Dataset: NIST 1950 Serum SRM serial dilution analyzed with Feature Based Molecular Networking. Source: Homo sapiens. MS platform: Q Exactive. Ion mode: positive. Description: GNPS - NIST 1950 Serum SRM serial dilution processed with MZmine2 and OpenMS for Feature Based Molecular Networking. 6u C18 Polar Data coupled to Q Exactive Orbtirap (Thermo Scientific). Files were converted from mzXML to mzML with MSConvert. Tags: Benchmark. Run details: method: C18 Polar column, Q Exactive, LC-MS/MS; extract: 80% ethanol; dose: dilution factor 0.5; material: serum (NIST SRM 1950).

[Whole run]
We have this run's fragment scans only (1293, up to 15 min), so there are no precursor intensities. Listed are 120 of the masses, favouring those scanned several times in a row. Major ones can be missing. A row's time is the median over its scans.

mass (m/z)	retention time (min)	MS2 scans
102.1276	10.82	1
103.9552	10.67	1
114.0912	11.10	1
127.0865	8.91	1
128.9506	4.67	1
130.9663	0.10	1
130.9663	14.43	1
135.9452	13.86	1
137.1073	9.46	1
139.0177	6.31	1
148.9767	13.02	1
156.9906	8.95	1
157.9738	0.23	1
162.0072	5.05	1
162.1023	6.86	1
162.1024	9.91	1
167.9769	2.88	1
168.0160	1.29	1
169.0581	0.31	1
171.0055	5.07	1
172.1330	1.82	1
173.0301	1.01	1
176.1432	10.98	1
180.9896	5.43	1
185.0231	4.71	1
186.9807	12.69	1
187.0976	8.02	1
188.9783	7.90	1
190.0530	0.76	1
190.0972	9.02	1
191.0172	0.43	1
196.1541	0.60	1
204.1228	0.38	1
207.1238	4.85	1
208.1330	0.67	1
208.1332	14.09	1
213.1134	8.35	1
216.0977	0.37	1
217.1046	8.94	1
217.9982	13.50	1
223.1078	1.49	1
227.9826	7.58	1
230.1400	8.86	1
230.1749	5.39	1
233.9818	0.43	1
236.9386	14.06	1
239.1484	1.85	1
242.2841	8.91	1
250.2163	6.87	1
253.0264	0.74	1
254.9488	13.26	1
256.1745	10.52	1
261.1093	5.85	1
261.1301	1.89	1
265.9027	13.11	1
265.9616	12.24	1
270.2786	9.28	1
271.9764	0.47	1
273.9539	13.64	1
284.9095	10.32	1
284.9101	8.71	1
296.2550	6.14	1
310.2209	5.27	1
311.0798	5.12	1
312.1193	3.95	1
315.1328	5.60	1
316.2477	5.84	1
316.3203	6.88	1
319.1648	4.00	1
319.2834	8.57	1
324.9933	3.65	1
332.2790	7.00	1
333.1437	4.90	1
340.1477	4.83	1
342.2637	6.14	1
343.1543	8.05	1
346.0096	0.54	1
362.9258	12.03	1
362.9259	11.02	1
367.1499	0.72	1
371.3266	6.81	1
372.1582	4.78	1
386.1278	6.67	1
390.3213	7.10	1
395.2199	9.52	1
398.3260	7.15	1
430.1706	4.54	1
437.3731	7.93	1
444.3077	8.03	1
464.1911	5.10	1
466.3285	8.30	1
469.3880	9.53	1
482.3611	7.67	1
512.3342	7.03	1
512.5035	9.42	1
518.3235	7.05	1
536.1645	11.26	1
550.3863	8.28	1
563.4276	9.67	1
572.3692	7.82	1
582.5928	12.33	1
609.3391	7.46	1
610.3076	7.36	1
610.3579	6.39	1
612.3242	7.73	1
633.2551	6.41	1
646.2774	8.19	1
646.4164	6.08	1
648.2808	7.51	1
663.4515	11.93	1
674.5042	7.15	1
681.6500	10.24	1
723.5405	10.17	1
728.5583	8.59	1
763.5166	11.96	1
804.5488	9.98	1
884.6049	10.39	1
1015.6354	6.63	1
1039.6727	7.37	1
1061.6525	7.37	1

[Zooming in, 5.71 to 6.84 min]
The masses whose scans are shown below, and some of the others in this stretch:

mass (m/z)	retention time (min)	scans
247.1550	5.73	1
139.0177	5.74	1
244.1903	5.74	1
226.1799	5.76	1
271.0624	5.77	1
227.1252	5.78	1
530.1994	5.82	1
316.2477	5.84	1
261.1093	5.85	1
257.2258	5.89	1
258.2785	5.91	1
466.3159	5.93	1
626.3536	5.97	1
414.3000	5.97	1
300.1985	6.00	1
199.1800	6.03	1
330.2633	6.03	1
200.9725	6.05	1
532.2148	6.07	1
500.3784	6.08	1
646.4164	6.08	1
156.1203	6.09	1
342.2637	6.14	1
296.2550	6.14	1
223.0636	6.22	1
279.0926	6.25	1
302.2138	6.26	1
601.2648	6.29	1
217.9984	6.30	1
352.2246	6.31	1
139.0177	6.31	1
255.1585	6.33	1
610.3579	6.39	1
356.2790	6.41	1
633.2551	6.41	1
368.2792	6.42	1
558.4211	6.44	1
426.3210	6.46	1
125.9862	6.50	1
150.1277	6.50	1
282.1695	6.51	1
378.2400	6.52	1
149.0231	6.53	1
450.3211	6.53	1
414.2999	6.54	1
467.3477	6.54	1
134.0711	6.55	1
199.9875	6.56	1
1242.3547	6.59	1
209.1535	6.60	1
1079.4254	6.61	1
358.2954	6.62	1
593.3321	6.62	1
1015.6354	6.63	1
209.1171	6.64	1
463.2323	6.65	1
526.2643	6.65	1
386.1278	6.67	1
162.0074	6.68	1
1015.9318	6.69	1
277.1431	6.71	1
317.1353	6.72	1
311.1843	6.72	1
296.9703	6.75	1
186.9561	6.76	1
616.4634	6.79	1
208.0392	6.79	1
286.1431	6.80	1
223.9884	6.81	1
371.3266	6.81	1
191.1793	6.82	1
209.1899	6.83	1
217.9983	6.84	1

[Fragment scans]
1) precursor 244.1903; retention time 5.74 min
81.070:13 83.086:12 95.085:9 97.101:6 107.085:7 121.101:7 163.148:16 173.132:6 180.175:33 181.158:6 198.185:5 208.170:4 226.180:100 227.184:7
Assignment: Likely formula C13H25NO3 ([M+H]+, ion C13H26NO3+). Likely class: Fatty Acyls.
Ranked candidates for C13H25NO3 [M+H]+: 13-amino-13-oxotridecanoic acid, NC(=O)CCCCCCCCCCCC(=O)O (in silico) 0.21; not listed 0.79
Peak formulas, by exact mass: 81.070: C6H9+; 83.086: C6H11+; 95.085: C7H11+; 97.101: C7H13+; 107.085: C8H11+; 121.101: C9H13+; 163.148: C12H19+; 173.132: C13H17+; 180.175: C12H22N+; 181.158: C12H21O+; 198.185: C12H24NO+; 208.170: C13H22NO+; 226.180: C13H24NO2+

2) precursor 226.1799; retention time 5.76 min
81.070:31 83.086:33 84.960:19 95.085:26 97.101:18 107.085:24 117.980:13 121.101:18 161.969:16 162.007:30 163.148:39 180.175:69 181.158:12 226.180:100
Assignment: Comes out with scan 1, and the two masses fit one molecule, C13H25NO3, as [M+H]+ there and [M+H-H2O]+ here. The ion is then C13H24NO2+.
Peak formulas, by exact mass: 81.070: C6H9+; 83.086: C6H11+; 95.085: C7H11+; 97.101: C7H13+; 107.085: C8H11+; 121.101: C9H13+; 163.148: C12H19+; 180.175: C12H22N+; 181.158: C12H21O+; 226.180: precursor

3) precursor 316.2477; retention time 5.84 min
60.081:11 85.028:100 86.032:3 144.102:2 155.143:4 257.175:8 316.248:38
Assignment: CAR 10:0, C17H33NO4, [M+H]+ (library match). (acylcarnitine).
Peak formulas, by exact mass: 60.081: C3H10N+; 85.028: C4H5O2+; 144.102: C7H14NO2+; 155.143: C10H19O+; 257.175: C14H25O4+; 316.248: precursor

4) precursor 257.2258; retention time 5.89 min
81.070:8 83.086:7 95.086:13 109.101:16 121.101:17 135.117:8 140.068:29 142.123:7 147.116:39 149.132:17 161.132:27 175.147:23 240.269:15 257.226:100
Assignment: The ion is C19H29+.
Ranked candidates: Androstane-3,17-diol, CC12CCC3C(CCC4CC(O)CCC43C)C1CCC2O as [M+H-2H2O]+ 0.16; CC12CCCC1C1CC=C3CC(O)CCC3(C)C1CC2 as [M+H-H2O]+ 0.09; CC12CCCC=C1CCC1C2CCC2(C)C(O)CCC12 as [M+H-H2O]+ 0.09; not listed 0.66
Peak formulas, by exact mass: 81.070: C6H9+; 83.086: C6H11+; 95.086: C7H11+; 109.101: C8H13+; 121.101: C9H13+; 135.117: C10H15+; 147.116: C11H15+; 149.132: C11H17+; 161.132: C12H17+; 175.147: C13H19+; 257.226: precursor

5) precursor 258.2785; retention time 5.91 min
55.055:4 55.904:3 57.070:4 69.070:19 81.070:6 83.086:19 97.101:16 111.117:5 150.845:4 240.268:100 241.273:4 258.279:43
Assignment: Likely formula C16H35NO ([M+H]+, ion C16H36NO+).
Ranked candidates for C16H35NO [M+H]+: 1-aminohexadecan-2-ol, CCCCCCCCCCCCCCC(O)CN 0.22; CCCCCCCCCCCCC(O)CCCN (in silico) 0.03; not listed 0.75
Peak formulas, by exact mass: 55.055: C4H7+; 69.070: C5H9+; 81.070: C6H9+; 83.086: C6H11+; 97.101: C7H13+; 111.117: C8H15+; 240.268: C16H34N+; 258.279: precursor

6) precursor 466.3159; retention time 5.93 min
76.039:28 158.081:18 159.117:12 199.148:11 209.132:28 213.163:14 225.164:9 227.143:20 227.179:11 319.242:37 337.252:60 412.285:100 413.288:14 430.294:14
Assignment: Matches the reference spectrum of glycocholic acid. Formula C26H43NO6, ion [M+H]+, structure CC(CCC(=O)NCC(=O)O)C1CCC2C3C(O)CC4CC(O)CCC4(C)C3CC(O)C12C. Stereochemistry is not determined. Belongs to Steroids and steroid derivatives.
Peak formulas, by exact mass: 76.039: C2H6NO2+; 158.081: C7H12NO3+ (piece *C(C)CCC(=O)NCC(=O)O); 159.117: C12H15+; 199.148: C15H19+; 209.132: C16H17+; 213.163: C16H21+; 225.164: C17H21+; 227.143: C16H19O+; 227.179: C17H23+; 319.242: C24H31+; 337.252: C24H33O+; 412.285: C26H38NO3+; 430.294: C26H40NO4+

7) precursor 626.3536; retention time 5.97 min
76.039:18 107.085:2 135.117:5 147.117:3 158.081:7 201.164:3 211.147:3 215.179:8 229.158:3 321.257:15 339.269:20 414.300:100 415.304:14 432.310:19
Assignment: Likely formula C32H51NO11 ([M+H]+, ion C32H52NO11+). Likely class: Steroids and steroid derivatives.
Ranked candidates for C32H51NO11 [M+H]+: Glycochenodeoxycholic acid 3-glucuronide, CC(CCC(=O)NCC(=O)O)C1CCC2C3C(O)CC4CC(OC5OC(C(=O)O)C(O)C(O)C5O)CCC4(C)C3CCC12C 0.17; CC(CCC(=O)NCC(=O)O)C1CCC2C3CCC4CC(OC5OC(C(=O)O)C(O)C(O)C5O)CCC4(C)C3CC(O)C12C (in silico) 0.12; not listed 0.71
Peak formulas, by exact mass: 76.039: C2H6NO2+; 135.117: C10H15+; 158.081: C7H12NO3+; 215.179: C16H23+; 321.257: C24H33+; 339.269: C24H35O+; 414.300: C26H40NO3+; 432.310: C26H42NO4+

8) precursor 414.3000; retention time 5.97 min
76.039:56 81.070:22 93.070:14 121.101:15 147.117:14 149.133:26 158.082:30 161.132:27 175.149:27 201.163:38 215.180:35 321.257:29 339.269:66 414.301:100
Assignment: The ion is C26H40NO3+. Likely class: Steroids and steroid derivatives.
Peak formulas, by exact mass: 76.039: C2H6NO2+; 81.070: C6H9+; 93.070: C7H9+; 121.101: C9H13+; 147.117: C11H15+; 149.133: C11H17+; 158.082: C7H12NO3+; 161.132: C12H17+; 175.149: C13H19+; 201.163: C15H21+; 215.180: C16H23+; 321.257: C24H33+; 339.269: C24H35O+; 414.301: precursor

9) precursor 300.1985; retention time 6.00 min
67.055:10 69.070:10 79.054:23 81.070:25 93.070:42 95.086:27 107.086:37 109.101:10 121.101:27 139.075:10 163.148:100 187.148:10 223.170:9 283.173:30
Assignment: The ion is C16H30NO2S+.
Peak formulas, by exact mass: 67.055: C5H7+; 69.070: C5H9+; 79.054: C6H7+; 81.070: C6H9+; 93.070: C7H9+; 95.086: C7H11+; 107.086: C8H11+; 109.101: C8H13+; 121.101: C9H13+; 139.075: C8H11O2+; 163.148: C12H19+; 187.148: C14H19+; 223.170: C14H23O2+; 283.173: C16H27O2S+

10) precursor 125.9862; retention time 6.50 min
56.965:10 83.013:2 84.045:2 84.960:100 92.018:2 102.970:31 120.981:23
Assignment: Probably not a sample metabolite as such: calcium adduct ion, CaC3H4NO2+.

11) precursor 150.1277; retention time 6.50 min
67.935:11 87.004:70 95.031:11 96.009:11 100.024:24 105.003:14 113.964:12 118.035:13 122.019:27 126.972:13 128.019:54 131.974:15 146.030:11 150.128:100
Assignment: Tentative composition C10H16N+. The call may need more than this one scan. Much of the strong signal is not assigned to this ion.

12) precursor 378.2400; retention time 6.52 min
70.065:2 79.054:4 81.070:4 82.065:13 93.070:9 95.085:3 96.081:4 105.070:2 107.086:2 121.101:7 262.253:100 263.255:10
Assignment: The ion is C18H37NO5P+.

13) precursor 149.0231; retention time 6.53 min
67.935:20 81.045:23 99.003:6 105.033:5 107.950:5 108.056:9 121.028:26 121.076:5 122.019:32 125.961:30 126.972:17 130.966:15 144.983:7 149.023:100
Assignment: Tentative composition C8H5O3+. This scan alone may not settle the call.

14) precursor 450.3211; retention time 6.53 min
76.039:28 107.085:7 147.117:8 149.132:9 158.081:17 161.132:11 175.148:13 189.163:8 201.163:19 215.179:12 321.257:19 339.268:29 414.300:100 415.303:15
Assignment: Putatively Glycoursodeoxycholic acid (C26H43NO5, [M+H]+): CC12CCC3C(C(O)CC4CC(O)CCC43C)C1CCC2C(C)CCC(=O)NCC(=O)O The spectrum does not separate it from glycodeoxycholic acid (CC(CCC(=O)NCC(=O)O)C1CCC2C3CCC4CC(O)CCC4(C)C3CC(O)C12C). (Steroids and steroid derivatives).
Peak formulas, by exact mass: 76.039: C2H6NO2+; 107.085: C8H11+; 147.117: C11H15+; 149.132: C11H17+; 158.081: C7H12NO3+; 161.132: C12H17+; 175.148: C13H19+; 189.163: C14H21+; 201.163: C15H21+; 215.179: C16H23+; 321.257: C24H33+; 339.268: C24H35O+; 414.300: C26H40NO3+

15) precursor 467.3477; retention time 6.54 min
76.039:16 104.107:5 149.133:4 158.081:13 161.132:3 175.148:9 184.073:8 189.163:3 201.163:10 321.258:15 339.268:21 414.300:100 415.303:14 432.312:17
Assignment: Appears at about the same time as scan 14, and together they fit one molecule, C26H43NO5, as [M+H]+ there and [M+NH4]+ here. Likely Glycoursodeoxycholic acid, CC(CCC(=O)NCC(=O)O)C1CCC2C3C(O)CC4CC(O)CCC4(C)C3CCC12C or a close isomer (C26H43NO5, [M+NH4]+).
Peak formulas, by exact mass: 76.039: C2H6NO2+; 104.107: C5H14NO+; 158.081: C7H12NO3+; 175.148: C13H19+; 201.163: C15H21+; 321.258: C24H33+; 339.268: C24H35O+; 414.300: C26H40NO3+; 432.312: C26H42NO4+

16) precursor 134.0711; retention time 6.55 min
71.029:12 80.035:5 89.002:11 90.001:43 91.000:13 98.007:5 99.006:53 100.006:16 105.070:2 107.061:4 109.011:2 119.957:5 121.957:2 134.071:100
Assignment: Tentative composition C7H8N3+. The call may need more than this one scan. Much of the strong signal is not assigned to this ion.

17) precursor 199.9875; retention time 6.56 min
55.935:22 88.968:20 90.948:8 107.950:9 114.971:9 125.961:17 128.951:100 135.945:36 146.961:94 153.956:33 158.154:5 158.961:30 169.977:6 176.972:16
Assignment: Reads as inorganic or metal-containing ion.

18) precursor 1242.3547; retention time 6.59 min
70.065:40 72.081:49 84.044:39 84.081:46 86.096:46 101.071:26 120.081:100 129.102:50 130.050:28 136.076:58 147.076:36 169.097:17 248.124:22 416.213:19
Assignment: No confident formula. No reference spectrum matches.

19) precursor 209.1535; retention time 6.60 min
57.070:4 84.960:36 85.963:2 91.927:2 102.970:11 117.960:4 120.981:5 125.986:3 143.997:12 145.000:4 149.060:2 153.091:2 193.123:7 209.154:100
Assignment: Tentative composition C13H21O2+. The call may need more than this one scan.

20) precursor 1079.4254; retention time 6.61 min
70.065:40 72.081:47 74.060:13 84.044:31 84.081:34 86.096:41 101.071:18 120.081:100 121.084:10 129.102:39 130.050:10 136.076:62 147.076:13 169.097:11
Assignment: No confident formula. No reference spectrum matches.

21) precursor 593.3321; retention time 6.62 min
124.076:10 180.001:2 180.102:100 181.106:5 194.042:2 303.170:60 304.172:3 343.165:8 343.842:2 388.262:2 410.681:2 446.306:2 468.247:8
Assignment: [M+H]+ of C33H44N4O6; best candidate, uncertain: Urobilinogen, CCC1=C(C)C(Cc2[nH]c(Cc3[nH]c(CC4NC(=O)C(C)=C4CC)c(C)c3CCC(=O)O)c(CCC(=O)O)c2C)NC1=O. Likely class: Tetrapyrroles and derivatives.
Ranked candidates for C33H44N4O6 [M+H]+: Urobilinogen, CCC1=C(C)C(Cc2[nH]c(Cc3[nH]c(CC4NC(=O)C(C)=C4CC)c(C)c3CCC(=O)O)c(CCC(=O)O)c2C)NC1=O 0.69; CCC1=C(C)C(Cc2[nH]c(Cc3[nH]c(CC4NC(=O)C(CC)=C4C)c(C)c3CCC(=O)O)c(CCC(=O)O)c2C)NC1=O 0.06; not listed 0.25
Peak formulas, by exact mass: 124.076: C7H10NO+; 180.102: C10H14NO2+; 303.170: C17H23N2O3+; 343.165: C19H23N2O4+; 468.247: C26H34N3O5+

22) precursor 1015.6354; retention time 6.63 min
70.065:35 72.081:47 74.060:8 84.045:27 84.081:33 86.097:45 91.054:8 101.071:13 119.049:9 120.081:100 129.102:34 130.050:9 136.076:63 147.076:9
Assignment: No confident formula. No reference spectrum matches.

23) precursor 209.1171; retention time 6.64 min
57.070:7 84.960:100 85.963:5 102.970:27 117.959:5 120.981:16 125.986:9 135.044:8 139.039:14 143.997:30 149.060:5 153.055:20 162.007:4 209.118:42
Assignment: The ion is C12H17O3+. This scan alone may not settle the call. Much of the strong signal is not assigned to this ion.

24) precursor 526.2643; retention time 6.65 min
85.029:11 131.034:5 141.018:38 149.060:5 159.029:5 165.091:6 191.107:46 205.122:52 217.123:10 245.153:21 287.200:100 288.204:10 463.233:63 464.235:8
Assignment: Likely formula C26H36O10 ([M+NH4]+, ion C26H40NO10+). Likely class: Prenol lipids.
Peak formulas, by exact mass: 85.029: C4H5O2+; 131.034: C5H7O4+; 141.018: C6H5O4+; 149.060: C9H9O2+; 159.029: C6H7O5+; 165.091: C10H13O2+; 191.107: C12H15O2+; 205.122: C13H17O2+; 217.123: C14H17O2+; 245.153: C16H21O2+; 287.200: C19H27O2+; 463.233: C25H35O8+

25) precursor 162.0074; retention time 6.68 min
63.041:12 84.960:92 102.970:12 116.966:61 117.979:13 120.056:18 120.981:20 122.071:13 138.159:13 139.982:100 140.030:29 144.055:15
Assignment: Reads as inorganic or metal-containing ion. This scan alone may not settle the call.

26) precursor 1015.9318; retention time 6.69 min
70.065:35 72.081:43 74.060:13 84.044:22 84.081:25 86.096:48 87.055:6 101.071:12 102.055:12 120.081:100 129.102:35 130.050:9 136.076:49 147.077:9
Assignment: No confident formula. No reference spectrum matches.

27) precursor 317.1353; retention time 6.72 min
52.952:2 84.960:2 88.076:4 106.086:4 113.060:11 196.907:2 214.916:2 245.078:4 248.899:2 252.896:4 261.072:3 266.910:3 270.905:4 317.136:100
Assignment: Tentative composition C16H22NaO5+. The call may need more than this one scan.

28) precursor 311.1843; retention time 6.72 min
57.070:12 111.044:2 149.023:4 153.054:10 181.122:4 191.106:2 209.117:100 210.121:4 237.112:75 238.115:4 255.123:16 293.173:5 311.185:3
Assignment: Likely formula C17H26O5 ([M+H]+, ion C17H27O5+).
Peak formulas, by exact mass: 57.070: C4H9+; 149.023: C8H5O3+; 153.054: C8H9O3+; 181.122: C11H17O2+; 209.117: C12H17O3+; 237.112: C13H17O4+; 255.123: C13H19O5+; 311.185: precursor

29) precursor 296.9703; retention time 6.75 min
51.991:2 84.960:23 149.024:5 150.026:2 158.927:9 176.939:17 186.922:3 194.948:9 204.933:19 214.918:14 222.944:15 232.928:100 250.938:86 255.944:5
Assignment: Reads as inorganic or metal-containing ion.

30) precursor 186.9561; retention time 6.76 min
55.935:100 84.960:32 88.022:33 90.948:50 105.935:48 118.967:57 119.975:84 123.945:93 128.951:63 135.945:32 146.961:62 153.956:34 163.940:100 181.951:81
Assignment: Reads as inorganic or metal-containing ion.

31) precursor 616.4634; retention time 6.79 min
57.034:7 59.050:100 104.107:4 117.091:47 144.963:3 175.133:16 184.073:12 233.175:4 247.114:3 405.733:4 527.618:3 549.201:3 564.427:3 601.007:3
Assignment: Likely PPG (10), CC(O)COC(C)COC(C)COC(C)COC(C)COC(C)COC(C)COC(C)COC(C)COC(C)CO (C30H62O11, [M+NH4]+). Likely class: Organooxygen compounds.
Ranked candidates for C30H62O11 [M+NH4]+: PPG (10), CC(O)COC(C)COC(C)COC(C)COC(C)COC(C)COC(C)COC(C)COC(C)COC(C)CO 0.80; CC(O)COC(C)COC(C)COC(C)COC(C)COCC(C)OCC(C)OCC(C)OCC(C)OCC(C)O 0.06; not listed 0.14
Peak formulas, by exact mass: 57.034: C3H5O+; 59.050: C3H7O+; 117.091: C6H13O2+; 175.133: C9H19O3+; 233.175: C12H25O4+

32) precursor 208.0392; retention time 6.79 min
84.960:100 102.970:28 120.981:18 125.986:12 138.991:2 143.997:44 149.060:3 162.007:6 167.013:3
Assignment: Probably not a sample metabolite as such: calcium adduct ion, CaC7H10N3O2+.

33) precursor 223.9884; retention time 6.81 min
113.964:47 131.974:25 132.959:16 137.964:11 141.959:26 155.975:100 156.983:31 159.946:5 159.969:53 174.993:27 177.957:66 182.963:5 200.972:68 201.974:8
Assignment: Reads as inorganic or metal-containing ion.

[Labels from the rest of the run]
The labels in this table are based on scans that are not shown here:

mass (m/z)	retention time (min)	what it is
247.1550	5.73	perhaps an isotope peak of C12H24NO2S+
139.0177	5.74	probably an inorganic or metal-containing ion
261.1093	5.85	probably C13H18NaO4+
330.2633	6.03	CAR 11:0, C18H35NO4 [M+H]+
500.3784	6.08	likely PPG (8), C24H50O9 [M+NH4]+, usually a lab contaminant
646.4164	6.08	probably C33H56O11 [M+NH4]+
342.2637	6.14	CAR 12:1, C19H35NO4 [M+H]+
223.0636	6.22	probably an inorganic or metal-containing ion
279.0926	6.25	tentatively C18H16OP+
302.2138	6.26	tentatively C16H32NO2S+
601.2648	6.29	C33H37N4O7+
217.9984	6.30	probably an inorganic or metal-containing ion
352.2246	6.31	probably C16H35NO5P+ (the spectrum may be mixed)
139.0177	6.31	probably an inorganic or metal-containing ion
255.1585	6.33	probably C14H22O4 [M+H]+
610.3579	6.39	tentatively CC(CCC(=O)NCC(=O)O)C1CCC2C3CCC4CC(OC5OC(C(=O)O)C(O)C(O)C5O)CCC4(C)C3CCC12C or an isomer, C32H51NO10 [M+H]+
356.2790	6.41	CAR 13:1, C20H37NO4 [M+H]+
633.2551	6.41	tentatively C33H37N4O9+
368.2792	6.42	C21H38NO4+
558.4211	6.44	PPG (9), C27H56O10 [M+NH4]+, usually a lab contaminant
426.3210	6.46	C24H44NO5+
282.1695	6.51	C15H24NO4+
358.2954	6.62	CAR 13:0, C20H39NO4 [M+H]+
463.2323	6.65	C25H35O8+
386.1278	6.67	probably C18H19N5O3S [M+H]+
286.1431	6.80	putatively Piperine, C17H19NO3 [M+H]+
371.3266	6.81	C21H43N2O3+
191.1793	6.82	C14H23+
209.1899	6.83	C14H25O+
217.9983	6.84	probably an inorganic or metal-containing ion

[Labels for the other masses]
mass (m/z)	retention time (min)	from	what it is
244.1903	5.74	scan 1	probably C13H25NO3 [M+H]+
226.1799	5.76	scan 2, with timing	probably [M+H-H2O]+ of the molecule that gives 244.1903 (C13H25NO3)
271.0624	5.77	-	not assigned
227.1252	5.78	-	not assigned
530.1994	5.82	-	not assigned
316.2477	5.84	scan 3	putatively CAR 10:0, C17H33NO4 [M+H]+
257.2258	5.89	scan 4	C19H29+
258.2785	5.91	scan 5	probably C16H35NO [M+H]+
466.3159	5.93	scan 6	putatively glycocholic acid, C26H43NO6 [M+H]+
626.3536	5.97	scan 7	probably C32H51NO11 [M+H]+
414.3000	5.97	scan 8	C26H40NO3+
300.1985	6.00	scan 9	C16H30NO2S+
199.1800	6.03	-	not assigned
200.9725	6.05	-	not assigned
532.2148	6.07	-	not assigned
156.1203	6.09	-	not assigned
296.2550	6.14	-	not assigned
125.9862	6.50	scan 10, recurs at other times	probably a calcium adduct ion (perhaps background, or a peak's tail)
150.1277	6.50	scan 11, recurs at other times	tentatively C10H16N+ (the spectrum may be mixed) (perhaps background, or a peak's tail)
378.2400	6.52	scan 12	probably C18H37NO5P+
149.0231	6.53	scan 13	tentatively C8H5O3+
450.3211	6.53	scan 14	putatively Glycoursodeoxycholic acid or an isomer, C26H43NO5 [M+H]+
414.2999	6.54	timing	probably [M+H-2H2O]+ of the molecule that gives 450.3211 (putatively Glycoursodeoxycholic acid or an isomer)
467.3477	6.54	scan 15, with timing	probably [M+NH4]+ of the molecule that gives 450.3211 (putatively Glycoursodeoxycholic acid or an isomer)
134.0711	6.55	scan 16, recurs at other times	tentatively C7H8N3+ (the spectrum may be mixed) (perhaps background, or a peak's tail)
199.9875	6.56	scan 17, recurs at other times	probably an inorganic or metal-containing ion (perhaps background, or a peak's tail)
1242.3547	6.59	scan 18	not assigned
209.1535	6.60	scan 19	tentatively C13H21O2+
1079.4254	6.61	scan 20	not assigned
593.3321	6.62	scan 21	tentatively Urobilinogen, C33H44N4O6 [M+H]+
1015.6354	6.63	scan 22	not assigned
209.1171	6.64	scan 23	probably C12H17O3+ (the spectrum may be mixed)
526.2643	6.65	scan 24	probably C26H36O10 [M+NH4]+
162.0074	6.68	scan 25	probably an inorganic or metal-containing ion
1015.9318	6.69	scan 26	not assigned
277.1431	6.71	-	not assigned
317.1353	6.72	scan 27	tentatively C16H22NaO5+
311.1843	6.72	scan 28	probably C17H26O5 [M+H]+
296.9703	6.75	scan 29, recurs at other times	probably an inorganic or metal-containing ion (perhaps background, or a peak's tail)
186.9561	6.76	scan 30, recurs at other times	probably an inorganic or metal-containing ion (perhaps background, or a peak's tail)
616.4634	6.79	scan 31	likely PPG (10), C30H62O11 [M+NH4]+, usually a lab contaminant
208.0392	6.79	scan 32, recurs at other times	probably a calcium adduct ion (perhaps background, or a peak's tail)
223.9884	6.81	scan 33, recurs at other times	probably an inorganic or metal-containing ion (perhaps background, or a peak's tail)

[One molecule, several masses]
- At 5.74 min, 2 masses probably come from one molecule, C13H25NO3: 244.1903 [M+H]+ and 226.1799 [M+H-H2O]+.
- At 6.53 min, 3 masses probably come from one molecule, putatively Glycoursodeoxycholic acid or an isomer (C26H43NO5): 450.3211 [M+H]+, 467.3477 [M+NH4]+ and 414.2999 [M+H-2H2O]+.